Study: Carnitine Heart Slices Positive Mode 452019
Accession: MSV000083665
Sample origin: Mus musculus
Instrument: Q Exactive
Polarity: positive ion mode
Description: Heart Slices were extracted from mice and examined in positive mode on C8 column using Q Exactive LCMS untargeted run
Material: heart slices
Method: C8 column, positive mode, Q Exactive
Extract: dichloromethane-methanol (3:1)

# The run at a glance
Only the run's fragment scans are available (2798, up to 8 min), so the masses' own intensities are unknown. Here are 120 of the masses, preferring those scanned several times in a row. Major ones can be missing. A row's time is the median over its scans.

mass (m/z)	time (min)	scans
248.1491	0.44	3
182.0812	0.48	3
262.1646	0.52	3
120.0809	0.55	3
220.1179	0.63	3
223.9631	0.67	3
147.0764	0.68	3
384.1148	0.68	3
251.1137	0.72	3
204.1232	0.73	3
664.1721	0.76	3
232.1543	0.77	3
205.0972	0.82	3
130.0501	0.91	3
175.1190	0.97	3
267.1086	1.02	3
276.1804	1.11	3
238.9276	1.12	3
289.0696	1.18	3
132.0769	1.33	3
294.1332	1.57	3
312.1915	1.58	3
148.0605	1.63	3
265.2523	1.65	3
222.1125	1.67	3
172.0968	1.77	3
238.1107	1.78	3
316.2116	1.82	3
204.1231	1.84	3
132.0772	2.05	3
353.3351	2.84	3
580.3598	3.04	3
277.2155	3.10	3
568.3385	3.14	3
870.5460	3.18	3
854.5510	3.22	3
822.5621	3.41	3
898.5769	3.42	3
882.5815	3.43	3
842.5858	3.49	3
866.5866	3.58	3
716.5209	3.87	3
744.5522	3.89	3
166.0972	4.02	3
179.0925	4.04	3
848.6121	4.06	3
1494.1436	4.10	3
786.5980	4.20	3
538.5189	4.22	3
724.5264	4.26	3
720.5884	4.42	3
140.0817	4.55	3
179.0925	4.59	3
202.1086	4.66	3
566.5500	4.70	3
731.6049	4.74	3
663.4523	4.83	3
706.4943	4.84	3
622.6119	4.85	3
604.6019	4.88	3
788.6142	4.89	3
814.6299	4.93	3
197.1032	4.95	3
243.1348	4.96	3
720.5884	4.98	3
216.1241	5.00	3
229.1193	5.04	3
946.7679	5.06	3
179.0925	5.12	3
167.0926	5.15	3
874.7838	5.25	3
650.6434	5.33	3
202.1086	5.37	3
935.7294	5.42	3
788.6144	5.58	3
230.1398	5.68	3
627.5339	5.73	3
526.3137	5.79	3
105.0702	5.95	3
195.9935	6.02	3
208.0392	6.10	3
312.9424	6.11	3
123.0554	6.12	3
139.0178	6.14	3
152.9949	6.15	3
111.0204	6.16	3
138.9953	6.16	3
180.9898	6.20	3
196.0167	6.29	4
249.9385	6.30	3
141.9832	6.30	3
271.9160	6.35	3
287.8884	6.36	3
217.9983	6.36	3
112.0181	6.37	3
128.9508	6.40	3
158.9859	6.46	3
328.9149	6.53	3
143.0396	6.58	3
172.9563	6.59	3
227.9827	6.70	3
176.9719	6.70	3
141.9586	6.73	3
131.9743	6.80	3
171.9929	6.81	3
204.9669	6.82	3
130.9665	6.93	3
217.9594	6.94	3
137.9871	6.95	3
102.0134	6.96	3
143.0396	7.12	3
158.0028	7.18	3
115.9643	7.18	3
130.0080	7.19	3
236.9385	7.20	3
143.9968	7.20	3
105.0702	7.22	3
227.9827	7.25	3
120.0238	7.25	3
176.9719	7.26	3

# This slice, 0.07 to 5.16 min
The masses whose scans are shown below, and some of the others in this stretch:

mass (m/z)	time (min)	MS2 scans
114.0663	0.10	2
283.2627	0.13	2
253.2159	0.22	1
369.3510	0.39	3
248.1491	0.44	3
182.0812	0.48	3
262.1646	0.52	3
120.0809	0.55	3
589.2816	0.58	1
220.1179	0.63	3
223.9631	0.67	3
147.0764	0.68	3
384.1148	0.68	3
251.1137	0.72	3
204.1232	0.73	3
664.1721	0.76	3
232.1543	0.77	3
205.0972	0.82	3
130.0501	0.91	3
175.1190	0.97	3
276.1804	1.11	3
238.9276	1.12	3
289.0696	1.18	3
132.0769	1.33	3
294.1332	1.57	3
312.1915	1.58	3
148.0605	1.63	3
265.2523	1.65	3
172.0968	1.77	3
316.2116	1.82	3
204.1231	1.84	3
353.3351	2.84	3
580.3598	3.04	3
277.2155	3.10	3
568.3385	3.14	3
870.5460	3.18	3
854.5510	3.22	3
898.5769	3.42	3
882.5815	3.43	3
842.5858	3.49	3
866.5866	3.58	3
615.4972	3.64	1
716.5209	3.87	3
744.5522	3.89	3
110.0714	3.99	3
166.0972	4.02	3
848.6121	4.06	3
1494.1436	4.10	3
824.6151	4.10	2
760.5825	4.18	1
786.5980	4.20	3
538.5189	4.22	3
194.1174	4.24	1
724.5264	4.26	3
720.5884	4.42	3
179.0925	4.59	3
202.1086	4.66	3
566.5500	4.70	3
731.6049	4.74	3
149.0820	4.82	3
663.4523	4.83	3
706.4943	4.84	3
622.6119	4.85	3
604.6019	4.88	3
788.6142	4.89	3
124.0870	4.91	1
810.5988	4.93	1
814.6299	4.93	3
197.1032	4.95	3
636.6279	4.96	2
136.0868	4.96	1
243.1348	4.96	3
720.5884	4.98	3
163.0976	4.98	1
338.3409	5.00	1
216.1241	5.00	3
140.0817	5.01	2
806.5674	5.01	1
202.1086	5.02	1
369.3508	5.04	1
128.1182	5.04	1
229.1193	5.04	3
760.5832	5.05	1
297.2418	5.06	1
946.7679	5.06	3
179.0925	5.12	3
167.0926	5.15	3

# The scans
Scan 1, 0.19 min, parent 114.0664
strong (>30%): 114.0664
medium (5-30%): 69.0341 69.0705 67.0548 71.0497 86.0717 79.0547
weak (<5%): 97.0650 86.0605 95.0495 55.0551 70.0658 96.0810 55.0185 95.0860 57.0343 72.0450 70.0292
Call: C4H8N3O+; most likely C4H7N3O as [M+H]+. No structure assigned.

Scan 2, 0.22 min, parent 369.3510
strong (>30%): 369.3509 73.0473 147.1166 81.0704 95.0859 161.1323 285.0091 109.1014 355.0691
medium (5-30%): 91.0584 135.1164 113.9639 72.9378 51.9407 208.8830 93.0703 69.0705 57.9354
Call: Ion formula probably C27H45+. Estimated probability 0.69.
Assigned peaks: 69.0705 C5H9+ | 81.0704 C6H9+ | 93.0703 C7H9+ | 95.0859 C7H11+ | 109.1014 C8H13+ | 135.1164 C10H15+ | 147.1166 C11H15+ | 161.1323 C12H17+ | 369.3509 C27H45+ (precursor)
Chance of each structure: 5-beta-cholestan-3-beta,6-beta-diol, CC(C)CCCC(C)C1CCC2C3CC(O)C4CC(O)CCC4(C)C3CCC12C as [M+H-2H2O]+, p=0.07 | Cholestan-3-One, CC(C)CCCC(C)C1CCC2C3CCC4CC(=O)CCC4(C)C3CCC12C as [M+H-H2O]+, p=0.05 | CC(C)CCCC(C)C1CCC2C3=C(CCC21C)C1(C)CCCCC1=CC3 as [M+H]+, p=0.05 | none of these, p=0.83

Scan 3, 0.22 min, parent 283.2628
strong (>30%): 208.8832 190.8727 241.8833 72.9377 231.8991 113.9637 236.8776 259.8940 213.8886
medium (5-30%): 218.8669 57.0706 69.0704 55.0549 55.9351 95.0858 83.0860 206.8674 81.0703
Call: Reads as inorganic or metal-containing ion. Estimated probability 0.80.

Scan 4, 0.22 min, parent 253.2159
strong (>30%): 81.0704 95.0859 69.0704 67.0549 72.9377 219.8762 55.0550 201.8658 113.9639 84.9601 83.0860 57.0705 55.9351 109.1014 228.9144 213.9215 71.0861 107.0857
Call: Composition C16H29O2+; not identified further.

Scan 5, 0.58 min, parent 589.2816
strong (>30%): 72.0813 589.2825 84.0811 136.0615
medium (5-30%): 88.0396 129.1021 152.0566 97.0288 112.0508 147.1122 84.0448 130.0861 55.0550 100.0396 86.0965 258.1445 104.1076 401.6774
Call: By mass alone: 112.0508 C4H6N3O+, 104.1076 C5H14NO+, 100.0396 C4H6NO2+, 97.0288 C5H5O2+, 88.0396 C3H6NO2+, 86.0965 C5H12N+, 84.0811 C5H10N+, 84.0448 C4H6NO+, 72.0813 C4H10N+, 55.0550 C4H7+.

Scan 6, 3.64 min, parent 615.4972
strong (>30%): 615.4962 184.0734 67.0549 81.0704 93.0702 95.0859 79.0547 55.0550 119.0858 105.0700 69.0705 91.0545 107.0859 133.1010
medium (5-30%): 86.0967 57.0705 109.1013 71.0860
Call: By mass alone: 133.1010 C10H13+, 119.0858 C9H11+, 109.1013 C8H13+, 107.0859 C8H11+, 105.0700 C8H9+, 95.0859 C7H11+, 93.0702 C7H9+, 91.0545 C7H7+, 86.0967 C5H12N+, 81.0704 C6H9+, 79.0547 C6H7+, 71.0860 C5H11+, 69.0705 C5H9+, 67.0549 C5H7+, 57.0705 C4H9+, 55.0550 C4H7+.

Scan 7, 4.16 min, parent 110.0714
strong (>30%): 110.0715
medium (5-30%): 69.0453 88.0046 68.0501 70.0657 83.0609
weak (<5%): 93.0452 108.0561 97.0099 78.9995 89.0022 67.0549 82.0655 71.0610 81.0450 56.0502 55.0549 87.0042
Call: Composition C5H8N3+; not identified further. Estimated probability 1.00.
Assigned peaks: 55.0549 C4H7+ (CHN3 lost) | 56.0502 C3H6N+ (C2H2N2 lost) | 68.0501 C4H6N+ (CH2N2 lost) | 69.0453 C3H5N2+ (C2H3N lost) | 70.0657 C4H8N+ (CN2 lost) | 71.0610 C3H7N2+ (C2HN lost) | 81.0450 C4H5N2+ (CH3N lost) | 83.0609 C4H7N2+ (HCN lost) | 93.0452 C5H5N2+ (NH3 lost) | 110.0715 C5H8N3+ (precursor)

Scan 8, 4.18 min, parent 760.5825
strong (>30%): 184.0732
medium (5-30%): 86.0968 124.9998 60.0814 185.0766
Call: Level 3: PC 34:1 | C42H82NO8P | [M+H]+. Only the total of carbons and double bonds is known.
Assigned peaks: 60.0814 C3H10N+ | 86.0968 C5H12N+ | 124.9998 C2H6O4P+ | 184.0732 C5H15NO4P+

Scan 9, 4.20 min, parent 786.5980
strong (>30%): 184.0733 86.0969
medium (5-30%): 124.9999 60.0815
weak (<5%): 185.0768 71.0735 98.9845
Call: [M+H]+ of PC 36:2, C44H84NO8P (rule-based lipid annotation).
Assigned peaks: 60.0815 C3H10N+ | 86.0969 C5H12N+ | 124.9999 C2H6O4P+ | 184.0733 C5H15NO4P+

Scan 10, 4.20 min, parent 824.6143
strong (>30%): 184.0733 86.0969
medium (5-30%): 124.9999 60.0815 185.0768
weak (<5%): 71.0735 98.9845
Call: Composition C47H87NO8P+; not identified further. Estimated probability 0.99. Likely class: Glycerophospholipids.
Assigned peaks: 60.0815 C3H10N+ | 86.0969 C5H12N+ | 124.9999 C2H6O4P+ | 184.0733 C5H15NO4P+

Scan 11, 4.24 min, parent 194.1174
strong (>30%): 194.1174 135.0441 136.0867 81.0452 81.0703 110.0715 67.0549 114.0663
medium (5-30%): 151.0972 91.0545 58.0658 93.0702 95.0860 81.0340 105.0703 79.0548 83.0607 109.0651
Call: Composition C11H16NO2+; not identified further. Estimated probability 0.90.
Assigned peaks: 58.0658 C3H8N+ | 67.0549 C5H7+ | 79.0548 C6H7+ | 81.0340 C5H5O+ | 81.0703 C6H9+ | 91.0545 C7H7+ | 93.0702 C7H9+ | 95.0860 C7H11+ (C4H5NO2 lost) | 105.0703 C8H9+ (C3H7NO2 lost) | 109.0651 C7H9O+ (C4H7NO lost) | 135.0441 C8H7O2+ (C3H9N lost) | 194.1174 C11H16NO2+ (precursor)

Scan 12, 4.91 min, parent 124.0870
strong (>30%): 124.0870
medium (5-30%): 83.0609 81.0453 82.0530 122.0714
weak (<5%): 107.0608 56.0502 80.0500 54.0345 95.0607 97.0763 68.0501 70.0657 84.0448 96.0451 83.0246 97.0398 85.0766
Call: Composition C6H10N3+; not identified further. Estimated probability 1.00.
Assigned peaks: 54.0345 C3H4N+ (C3H6N2 lost) | 56.0502 C3H6N+ (C3H4N2 lost) | 68.0501 C4H6N+ (C2H4N2 lost) | 70.0657 C4H8N+ (C2H2N2 lost) | 80.0500 C5H6N+ (CH4N2 lost) | 81.0453 C4H5N2+ (C2H5N lost) | 83.0609 C4H7N2+ (C2H3N lost) | 85.0766 C4H9N2+ (C2HN lost) | 95.0607 C5H7N2+ (CH3N lost) | 97.0763 C5H9N2+ (HCN lost) | 107.0608 C6H7N2+ (NH3 lost) | 124.0870 C6H10N3+ (precursor)

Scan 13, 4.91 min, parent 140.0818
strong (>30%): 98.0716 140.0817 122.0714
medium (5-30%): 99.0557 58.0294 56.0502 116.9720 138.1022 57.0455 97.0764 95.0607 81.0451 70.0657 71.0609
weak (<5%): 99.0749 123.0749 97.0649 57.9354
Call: C6H10N3O+; most likely C6H9N3O as [M+H]+. No structure assigned. Estimated probability 0.86.
Assigned peaks: 56.0502 C3H6N+ (C3H4N2O lost) | 57.0455 C2H5N2+ (C4H5NO lost) | 58.0294 C2H4NO+ (C4H6N2 lost) | 70.0657 C4H8N+ (C2H2N2O lost) | 71.0609 C3H7N2+ (C3H3NO lost) | 81.0451 C4H5N2+ (C2H5NO lost) | 95.0607 C5H7N2+ (CH3NO lost) | 97.0764 C5H9N2+ (HNCO lost) | 98.0716 C4H8N3+ (C2H2O lost) | 99.0557 C4H7N2O+ (C2H3N lost) | 122.0714 C6H8N3+ (H2O lost) | 140.0817 C6H10N3O+ (precursor)

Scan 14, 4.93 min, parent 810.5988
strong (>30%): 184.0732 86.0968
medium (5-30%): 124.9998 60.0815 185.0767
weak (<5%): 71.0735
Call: Level 3: PC 38:4 | C46H84NO8P | [M+H]+.
Assigned peaks: 60.0815 C3H10N+ | 86.0968 C5H12N+ | 124.9998 C2H6O4P+ | 184.0732 C5H15NO4P+

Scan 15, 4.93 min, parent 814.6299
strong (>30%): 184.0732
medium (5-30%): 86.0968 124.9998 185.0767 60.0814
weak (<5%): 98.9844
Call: [M+H]+ of PC 38:2, C46H88NO8P (rule-based lipid annotation). Only the total of carbons and double bonds is known.
Assigned peaks: 60.0814 C3H10N+ | 86.0968 C5H12N+ | 124.9998 C2H6O4P+ | 184.0732 C5H15NO4P+

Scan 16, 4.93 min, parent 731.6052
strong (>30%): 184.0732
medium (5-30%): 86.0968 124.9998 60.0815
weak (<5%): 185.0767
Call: SM 36:1;O2, C41H83N2O6P, [M+H]+; sphingomyelin by its class-specific fragments. Sum composition; the individual chains are not resolved.
Assigned peaks: 60.0815 C3H10N+ | 86.0968 C5H12N+ | 124.9998 C2H6O4P+ | 184.0732 C5H15NO4P+

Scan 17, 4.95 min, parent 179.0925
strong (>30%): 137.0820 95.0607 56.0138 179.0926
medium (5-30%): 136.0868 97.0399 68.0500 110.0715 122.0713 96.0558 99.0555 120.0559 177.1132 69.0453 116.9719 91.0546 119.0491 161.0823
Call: Composition C8H11N4O+; not identified further. Estimated probability 0.98.
Assigned peaks: 56.0138 C2H2NO+ | 68.0500 C4H6N+ | 69.0453 C3H5N2+ | 95.0607 C5H7N2+ (C3H4N2O lost) | 96.0558 C4H6N3+ (C4H5NO lost) | 97.0399 C4H5N2O+ (C4H6N2 lost) | 99.0555 C4H7N2O+ (C4H4N2 lost) | 110.0715 C5H8N3+ (C3H3NO lost) | 120.0559 C6H6N3+ (C2H5NO lost) | 122.0713 C6H8N3+ (C2H3NO lost) | 136.0868 C7H10N3+ (HNCO lost) | 137.0820 C6H9N4+ (C2H2O lost) | 161.0823 C8H9N4+ (H2O lost) | 179.0926 C8H11N4O+ (precursor)

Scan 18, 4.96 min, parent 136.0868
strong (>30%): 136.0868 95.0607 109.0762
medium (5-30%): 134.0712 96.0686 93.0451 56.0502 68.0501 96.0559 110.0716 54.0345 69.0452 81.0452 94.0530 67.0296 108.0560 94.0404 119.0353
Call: Composition C7H10N3+; not identified further. Estimated probability 0.97.
Assigned peaks: 54.0345 C3H4N+ (C4H6N2 lost) | 56.0502 C3H6N+ (C4H4N2 lost) | 67.0296 C3H3N2+ (C4H7N lost) | 68.0501 C4H6N+ (C3H4N2 lost) | 69.0452 C3H5N2+ (C4H5N lost) | 81.0452 C4H5N2+ (C3H5N lost) | 93.0451 C5H5N2+ (C2H5N lost) | 94.0404 C4H4N3+ (C3H6 lost) | 94.0530 C5H6N2+• | 95.0607 C5H7N2+ (C2H3N lost) | 96.0559 C4H6N3+ (C3H4 lost) | 108.0560 C5H6N3+ (C2H4 lost) | 109.0762 C6H9N2+ (HCN lost) | 110.0716 C5H8N3+ (C2H2 lost) | 136.0868 C7H10N3+ (precursor)

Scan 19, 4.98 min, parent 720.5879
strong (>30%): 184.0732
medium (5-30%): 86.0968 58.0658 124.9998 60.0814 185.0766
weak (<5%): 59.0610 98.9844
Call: ether phosphatidylcholine; PC O-32:0; C40H82NO7P; [M+H]+.
Assigned peaks: 58.0658 C3H8N+ | 60.0814 C3H10N+ | 86.0968 C5H12N+ | 124.9998 C2H6O4P+ | 184.0732 C5H15NO4P+

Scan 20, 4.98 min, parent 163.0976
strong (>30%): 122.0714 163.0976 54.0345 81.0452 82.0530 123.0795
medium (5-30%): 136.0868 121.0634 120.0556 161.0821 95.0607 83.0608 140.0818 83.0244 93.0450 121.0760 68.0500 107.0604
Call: Composition C8H11N4+; not identified further. Estimated probability 1.00.
Assigned peaks: 54.0345 C3H4N+ | 68.0500 C4H6N+ (C4H5N3 lost) | 81.0452 C4H5N2+ (C4H6N2 lost) | 83.0608 C4H7N2+ (C4H4N2 lost) | 93.0450 C5H5N2+ (C3H6N2 lost) | 95.0607 C5H7N2+ (C3H4N2 lost) | 107.0604 C6H7N2+ (C2H4N2 lost) | 120.0556 C6H6N3+ (C2H5N lost) | 121.0634 C6H7N3+• | 121.0760 C7H9N2+ (CH2N2 lost) | 122.0714 C6H8N3+ (C2H3N lost) | 123.0795 C6H9N3+• | 136.0868 C7H10N3+ (HCN lost) | 163.0976 C8H11N4+ (precursor)

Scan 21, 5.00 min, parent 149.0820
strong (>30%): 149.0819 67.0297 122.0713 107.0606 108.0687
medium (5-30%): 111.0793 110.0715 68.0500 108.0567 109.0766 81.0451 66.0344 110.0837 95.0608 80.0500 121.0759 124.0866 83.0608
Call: Composition C7H9N4+; not identified further. Estimated probability 0.99.
Assigned peaks: 66.0344 C4H4N+ (C3H5N3 lost) | 67.0297 C3H3N2+ (C4H6N2 lost) | 68.0500 C4H6N+ (C3H3N3 lost) | 80.0500 C5H6N+ (C2H3N3 lost) | 81.0451 C4H5N2+ (C3H4N2 lost) | 83.0608 C4H7N2+ (C3H2N2 lost) | 95.0608 C5H7N2+ (C2H2N2 lost) | 107.0606 C6H7N2+ (CH2N2 lost) | 108.0567 C5H6N3+ (C2H3N lost) | 108.0687 C6H8N2+• | 109.0766 C6H9N2+ (CN2 lost) | 110.0715 C5H8N3+ (C2HN lost) | 122.0713 C6H8N3+ (HCN lost) | 149.0819 C7H9N4+ (precursor)

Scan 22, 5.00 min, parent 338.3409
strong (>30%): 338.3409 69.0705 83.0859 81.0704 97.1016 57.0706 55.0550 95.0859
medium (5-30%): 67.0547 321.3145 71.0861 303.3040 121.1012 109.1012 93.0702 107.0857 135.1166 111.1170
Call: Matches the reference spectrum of FA 22:1 amide: C22H43NO, ion [M+H]+. The chain is known only by its carbons and double bonds.
Assigned peaks: 55.0550 C4H7+ | 57.0706 C4H9+ | 67.0547 C5H7+ | 69.0705 C5H9+ | 71.0861 C5H11+ | 81.0704 C6H9+ | 83.0859 C6H11+ | 93.0702 C7H9+ | 95.0859 C7H11+ | 97.1016 C7H13+ | 107.0857 C8H11+ | 109.1012 C8H13+ | 111.1170 C8H15+ | 121.1012 C9H13+ | 135.1166 C10H15+ | 338.3409 C22H44NO+ (precursor)

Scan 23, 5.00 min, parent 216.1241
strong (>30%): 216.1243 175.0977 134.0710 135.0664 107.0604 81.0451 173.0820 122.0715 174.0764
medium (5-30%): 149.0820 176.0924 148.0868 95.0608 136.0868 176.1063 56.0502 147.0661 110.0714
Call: Composition C11H14N5+; not identified further. Another ion of the same compound would help confirm this. Estimated probability 0.94.
Assigned peaks: 56.0502 C3H6N+ | 81.0451 C4H5N2+ | 95.0608 C5H7N2+ | 107.0604 C6H7N2+ | 110.0714 C5H8N3+ | 122.0715 C6H8N3+ (C5H6N2 lost) | 134.0710 C7H8N3+ (C4H6N2 lost) | 135.0664 C6H7N4+ (C5H7N lost) | 136.0868 C7H10N3+ (C4H4N2 lost) | 147.0661 C7H7N4+ (C4H7N lost) | 148.0868 C8H10N3+ (C3H4N2 lost) | 149.0820 C7H9N4+ (C4H5N lost) | 173.0820 C9H9N4+ (C2H5N lost) | 175.0977 C9H11N4+ (C2H3N lost) | 176.1063 C9H12N4+• | 216.1243 C11H14N5+ (precursor)

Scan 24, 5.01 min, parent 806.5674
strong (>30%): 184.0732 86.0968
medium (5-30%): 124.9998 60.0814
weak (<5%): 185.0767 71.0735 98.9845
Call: Level 3: PC 38:6 | C46H80NO8P | [M+H]+.
Assigned peaks: 60.0814 C3H10N+ | 86.0968 C5H12N+ | 124.9998 C2H6O4P+ | 184.0732 C5H15NO4P+

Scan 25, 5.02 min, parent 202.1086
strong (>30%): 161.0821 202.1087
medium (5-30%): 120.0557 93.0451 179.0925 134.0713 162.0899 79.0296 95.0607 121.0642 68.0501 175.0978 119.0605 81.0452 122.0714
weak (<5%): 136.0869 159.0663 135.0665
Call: Composition C10H12N5+; not identified further. Estimated probability 0.99.
Assigned peaks: 68.0501 C4H6N+ | 79.0296 C4H3N2+ | 81.0452 C4H5N2+ | 93.0451 C5H5N2+ | 95.0607 C5H7N2+ | 119.0605 C7H7N2+ (C3H5N3 lost) | 120.0557 C6H6N3+ (C4H6N2 lost) | 122.0714 C6H8N3+ (C4H4N2 lost) | 134.0713 C7H8N3+ (C3H4N2 lost) | 135.0665 C6H7N4+ (C4H5N lost) | 136.0869 C7H10N3+ (C3H2N2 lost) | 159.0663 C8H7N4+ (C2H5N lost) | 161.0821 C8H9N4+ (C2H3N lost) | 175.0978 C9H11N4+ (HCN lost) | 202.1087 C10H12N5+ (precursor)

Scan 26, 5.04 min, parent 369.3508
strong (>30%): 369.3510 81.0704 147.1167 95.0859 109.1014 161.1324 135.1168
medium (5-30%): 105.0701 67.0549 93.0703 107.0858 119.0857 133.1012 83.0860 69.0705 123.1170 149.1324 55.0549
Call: Composition C27H45+; not identified further. Estimated probability 1.00. Likely class: Steroids and steroid derivatives.
Assigned peaks: 55.0549 C4H7+ | 67.0549 C5H7+ | 69.0705 C5H9+ | 81.0704 C6H9+ | 83.0860 C6H11+ | 93.0703 C7H9+ | 95.0859 C7H11+ | 105.0701 C8H9+ | 107.0858 C8H11+ | 109.1014 C8H13+ | 119.0857 C9H11+ | 123.1170 C9H15+ | 133.1012 C10H13+ | 135.1168 C10H15+ | 147.1167 C11H15+ | 149.1324 C11H17+ | 161.1324 C12H17+ | 369.3510 C27H45+ (precursor)

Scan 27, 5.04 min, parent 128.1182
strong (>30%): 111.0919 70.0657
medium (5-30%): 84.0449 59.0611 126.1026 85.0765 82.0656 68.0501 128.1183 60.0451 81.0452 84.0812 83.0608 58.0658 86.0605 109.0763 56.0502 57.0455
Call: Composition C6H14N3+; not identified further. Estimated probability 0.99.
Assigned peaks: 56.0502 C3H6N+ (C3H8N2 lost) | 57.0455 C2H5N2+ (C4H9N lost) | 58.0658 C3H8N+ (C3H6N2 lost) | 59.0611 C2H7N2+ (C4H7N lost) | 68.0501 C4H6N+ (C2H8N2 lost) | 70.0657 C4H8N+ (C2H6N2 lost) | 82.0656 C5H8N+ (CH6N2 lost) | 83.0608 C4H7N2+ (C2H7N lost) | 84.0812 C5H10N+ (CH4N2 lost) | 85.0765 C4H9N2+ (C2H5N lost) | 111.0919 C6H11N2+ (NH3 lost) | 128.1183 C6H14N3+ (precursor)

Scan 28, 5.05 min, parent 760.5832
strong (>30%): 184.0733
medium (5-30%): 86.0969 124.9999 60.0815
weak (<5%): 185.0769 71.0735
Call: Fragments are those of a phosphatidylcholine. Mass fits PC 34:1, C42H82NO8P, as [M+H]+.
Assigned peaks: 60.0815 C3H10N+ | 86.0969 C5H12N+ | 124.9999 C2H6O4P+ | 184.0733 C5H15NO4P+

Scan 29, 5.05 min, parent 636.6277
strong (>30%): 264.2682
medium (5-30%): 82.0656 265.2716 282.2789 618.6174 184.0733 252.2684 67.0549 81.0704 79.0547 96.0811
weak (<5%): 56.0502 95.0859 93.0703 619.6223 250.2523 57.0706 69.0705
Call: ceramide; Cer 18:1;O2/23:0; C41H81NO3; [M+H]+.
Assigned peaks: 56.0502 C3H6N+ | 67.0549 C5H7+ | 79.0547 C6H7+ | 81.0704 C6H9+ | 82.0656 C5H8N+ | 95.0859 C7H11+ | 96.0811 C6H10N+ | 252.2684 C17H34N+ | 264.2682 C18H34N+ | 282.2789 C18H36NO+ | 618.6174 C41H80NO2+ (H2O lost)

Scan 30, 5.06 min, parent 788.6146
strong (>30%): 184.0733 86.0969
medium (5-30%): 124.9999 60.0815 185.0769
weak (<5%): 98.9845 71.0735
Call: phosphatidylcholine; PC 36:1; C44H86NO8P; [M+H]+. Sum composition; the individual chains are not resolved.
Assigned peaks: 60.0815 C3H10N+ | 86.0969 C5H12N+ | 124.9999 C2H6O4P+ | 184.0733 C5H15NO4P+

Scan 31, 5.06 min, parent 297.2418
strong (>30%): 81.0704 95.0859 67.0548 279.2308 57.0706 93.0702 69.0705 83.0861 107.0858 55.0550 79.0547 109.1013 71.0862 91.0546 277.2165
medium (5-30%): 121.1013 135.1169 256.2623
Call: Composition C18H33O3+; not identified further. Estimated probability 1.00.
Assigned peaks: 55.0550 C4H7+ | 57.0706 C4H9+ | 67.0548 C5H7+ | 69.0705 C5H9+ | 71.0862 C5H11+ | 79.0547 C6H7+ | 81.0704 C6H9+ | 83.0861 C6H11+ | 91.0546 C7H7+ | 93.0702 C7H9+ | 95.0859 C7H11+ | 107.0858 C8H11+ | 109.1013 C8H13+ | 121.1013 C9H13+ | 135.1169 C10H15+

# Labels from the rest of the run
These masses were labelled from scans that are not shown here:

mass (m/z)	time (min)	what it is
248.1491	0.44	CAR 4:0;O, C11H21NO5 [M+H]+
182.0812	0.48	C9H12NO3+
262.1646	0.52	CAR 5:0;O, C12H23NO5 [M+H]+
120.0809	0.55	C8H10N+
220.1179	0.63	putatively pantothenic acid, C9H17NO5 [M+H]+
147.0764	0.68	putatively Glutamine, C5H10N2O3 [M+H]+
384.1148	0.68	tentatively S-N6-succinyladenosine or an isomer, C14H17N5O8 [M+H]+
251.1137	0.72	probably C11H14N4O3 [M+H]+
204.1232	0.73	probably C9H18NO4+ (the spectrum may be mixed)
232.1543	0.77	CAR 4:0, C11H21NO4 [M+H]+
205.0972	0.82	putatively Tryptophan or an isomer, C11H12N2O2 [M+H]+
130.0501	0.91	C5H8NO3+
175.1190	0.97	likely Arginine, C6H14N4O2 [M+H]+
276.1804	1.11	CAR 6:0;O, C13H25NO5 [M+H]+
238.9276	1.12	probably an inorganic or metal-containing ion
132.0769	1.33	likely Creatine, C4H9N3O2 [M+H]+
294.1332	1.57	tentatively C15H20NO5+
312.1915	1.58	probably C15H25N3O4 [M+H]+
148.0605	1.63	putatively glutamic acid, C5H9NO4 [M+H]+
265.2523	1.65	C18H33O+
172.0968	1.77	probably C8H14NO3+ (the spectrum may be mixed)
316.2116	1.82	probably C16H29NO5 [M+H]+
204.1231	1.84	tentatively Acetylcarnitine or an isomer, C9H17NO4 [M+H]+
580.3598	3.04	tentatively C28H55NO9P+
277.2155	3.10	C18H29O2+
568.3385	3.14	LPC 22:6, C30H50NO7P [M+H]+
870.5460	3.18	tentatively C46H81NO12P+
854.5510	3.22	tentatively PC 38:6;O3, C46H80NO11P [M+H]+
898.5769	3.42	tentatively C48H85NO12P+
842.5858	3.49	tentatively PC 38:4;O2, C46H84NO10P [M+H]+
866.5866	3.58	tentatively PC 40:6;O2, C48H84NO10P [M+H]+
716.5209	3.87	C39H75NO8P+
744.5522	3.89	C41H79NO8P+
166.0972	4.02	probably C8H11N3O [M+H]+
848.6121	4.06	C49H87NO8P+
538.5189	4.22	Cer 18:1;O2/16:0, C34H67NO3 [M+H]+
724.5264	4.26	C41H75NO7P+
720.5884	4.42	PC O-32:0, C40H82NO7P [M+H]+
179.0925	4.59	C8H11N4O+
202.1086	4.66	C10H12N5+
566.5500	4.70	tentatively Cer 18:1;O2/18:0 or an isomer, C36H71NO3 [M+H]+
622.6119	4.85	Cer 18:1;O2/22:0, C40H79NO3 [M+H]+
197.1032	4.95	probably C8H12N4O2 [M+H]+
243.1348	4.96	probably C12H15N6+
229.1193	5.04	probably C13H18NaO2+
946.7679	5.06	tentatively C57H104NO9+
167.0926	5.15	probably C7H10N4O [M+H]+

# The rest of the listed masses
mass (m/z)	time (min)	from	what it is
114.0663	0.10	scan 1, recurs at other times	probably C4H7N3O [M+H]+ (perhaps background, or a peak's tail)
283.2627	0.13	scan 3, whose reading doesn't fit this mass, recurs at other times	unlabelled (perhaps background, or a peak's tail)
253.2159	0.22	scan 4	probably C16H29O2+
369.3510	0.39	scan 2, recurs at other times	tentatively C27H45+ (perhaps background, or a peak's tail)
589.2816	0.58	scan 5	unlabelled
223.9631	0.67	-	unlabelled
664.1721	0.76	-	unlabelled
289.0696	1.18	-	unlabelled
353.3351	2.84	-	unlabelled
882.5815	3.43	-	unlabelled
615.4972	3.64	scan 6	unlabelled
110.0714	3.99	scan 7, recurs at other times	C5H8N3+ (perhaps background, or a peak's tail)
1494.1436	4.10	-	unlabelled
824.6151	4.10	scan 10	C47H87NO8P+
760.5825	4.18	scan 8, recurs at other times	PC 34:1, C42H82NO8P [M+H]+ (perhaps background, or a peak's tail)
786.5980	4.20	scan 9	PC 36:2, C44H84NO8P [M+H]+
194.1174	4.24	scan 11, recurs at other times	C11H16NO2+ (perhaps background, or a peak's tail)
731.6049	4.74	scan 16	SM 36:1;O2, C41H83N2O6P [M+H]+
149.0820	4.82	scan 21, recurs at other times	C7H9N4+ (perhaps background, or a peak's tail)
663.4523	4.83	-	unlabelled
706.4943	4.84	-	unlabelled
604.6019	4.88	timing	probably [M+H-H2O]+ of the molecule that gives 622.6119 (Cer 18:1;O2/22:0)
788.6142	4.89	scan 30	PC 36:1, C44H86NO8P [M+H]+
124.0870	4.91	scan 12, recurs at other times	C6H10N3+ (perhaps background, or a peak's tail)
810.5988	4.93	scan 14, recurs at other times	PC 38:4, C46H84NO8P [M+H]+ (perhaps background, or a peak's tail)
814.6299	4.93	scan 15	PC 38:2, C46H88NO8P [M+H]+
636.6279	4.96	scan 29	Cer 18:1;O2/23:0, C41H81NO3 [M+H]+
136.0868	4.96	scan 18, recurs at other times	C7H10N3+ (perhaps background, or a peak's tail)
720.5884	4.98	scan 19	PC O-32:0, C40H82NO7P [M+H]+
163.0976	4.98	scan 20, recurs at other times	C8H11N4+ (perhaps background, or a peak's tail)
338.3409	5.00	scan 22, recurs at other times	putatively FA 22:1 amide, C22H43NO [M+H]+, usually a lab contaminant (perhaps background, or a peak's tail)
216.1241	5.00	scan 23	probably C11H14N5+
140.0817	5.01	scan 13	probably C6H9N3O [M+H]+
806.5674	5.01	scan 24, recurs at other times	PC 38:6, C46H80NO8P [M+H]+ (perhaps background, or a peak's tail)
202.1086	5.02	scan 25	C10H12N5+
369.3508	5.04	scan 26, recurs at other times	C27H45+ (perhaps background, or a peak's tail)
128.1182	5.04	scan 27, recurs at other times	C6H14N3+ (perhaps background, or a peak's tail)
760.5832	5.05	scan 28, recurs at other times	PC 34:1, C42H82NO8P [M+H]+ (perhaps background, or a peak's tail)
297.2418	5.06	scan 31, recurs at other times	C18H33O3+ (perhaps background, or a peak's tail)
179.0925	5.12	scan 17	C8H11N4O+

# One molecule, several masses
- At 4.85 min, 2 masses probably come from one molecule, Cer 18:1;O2/22:0 (C40H79NO3): 622.6119 [M+H]+ and 604.6019 [M+H-H2O]+.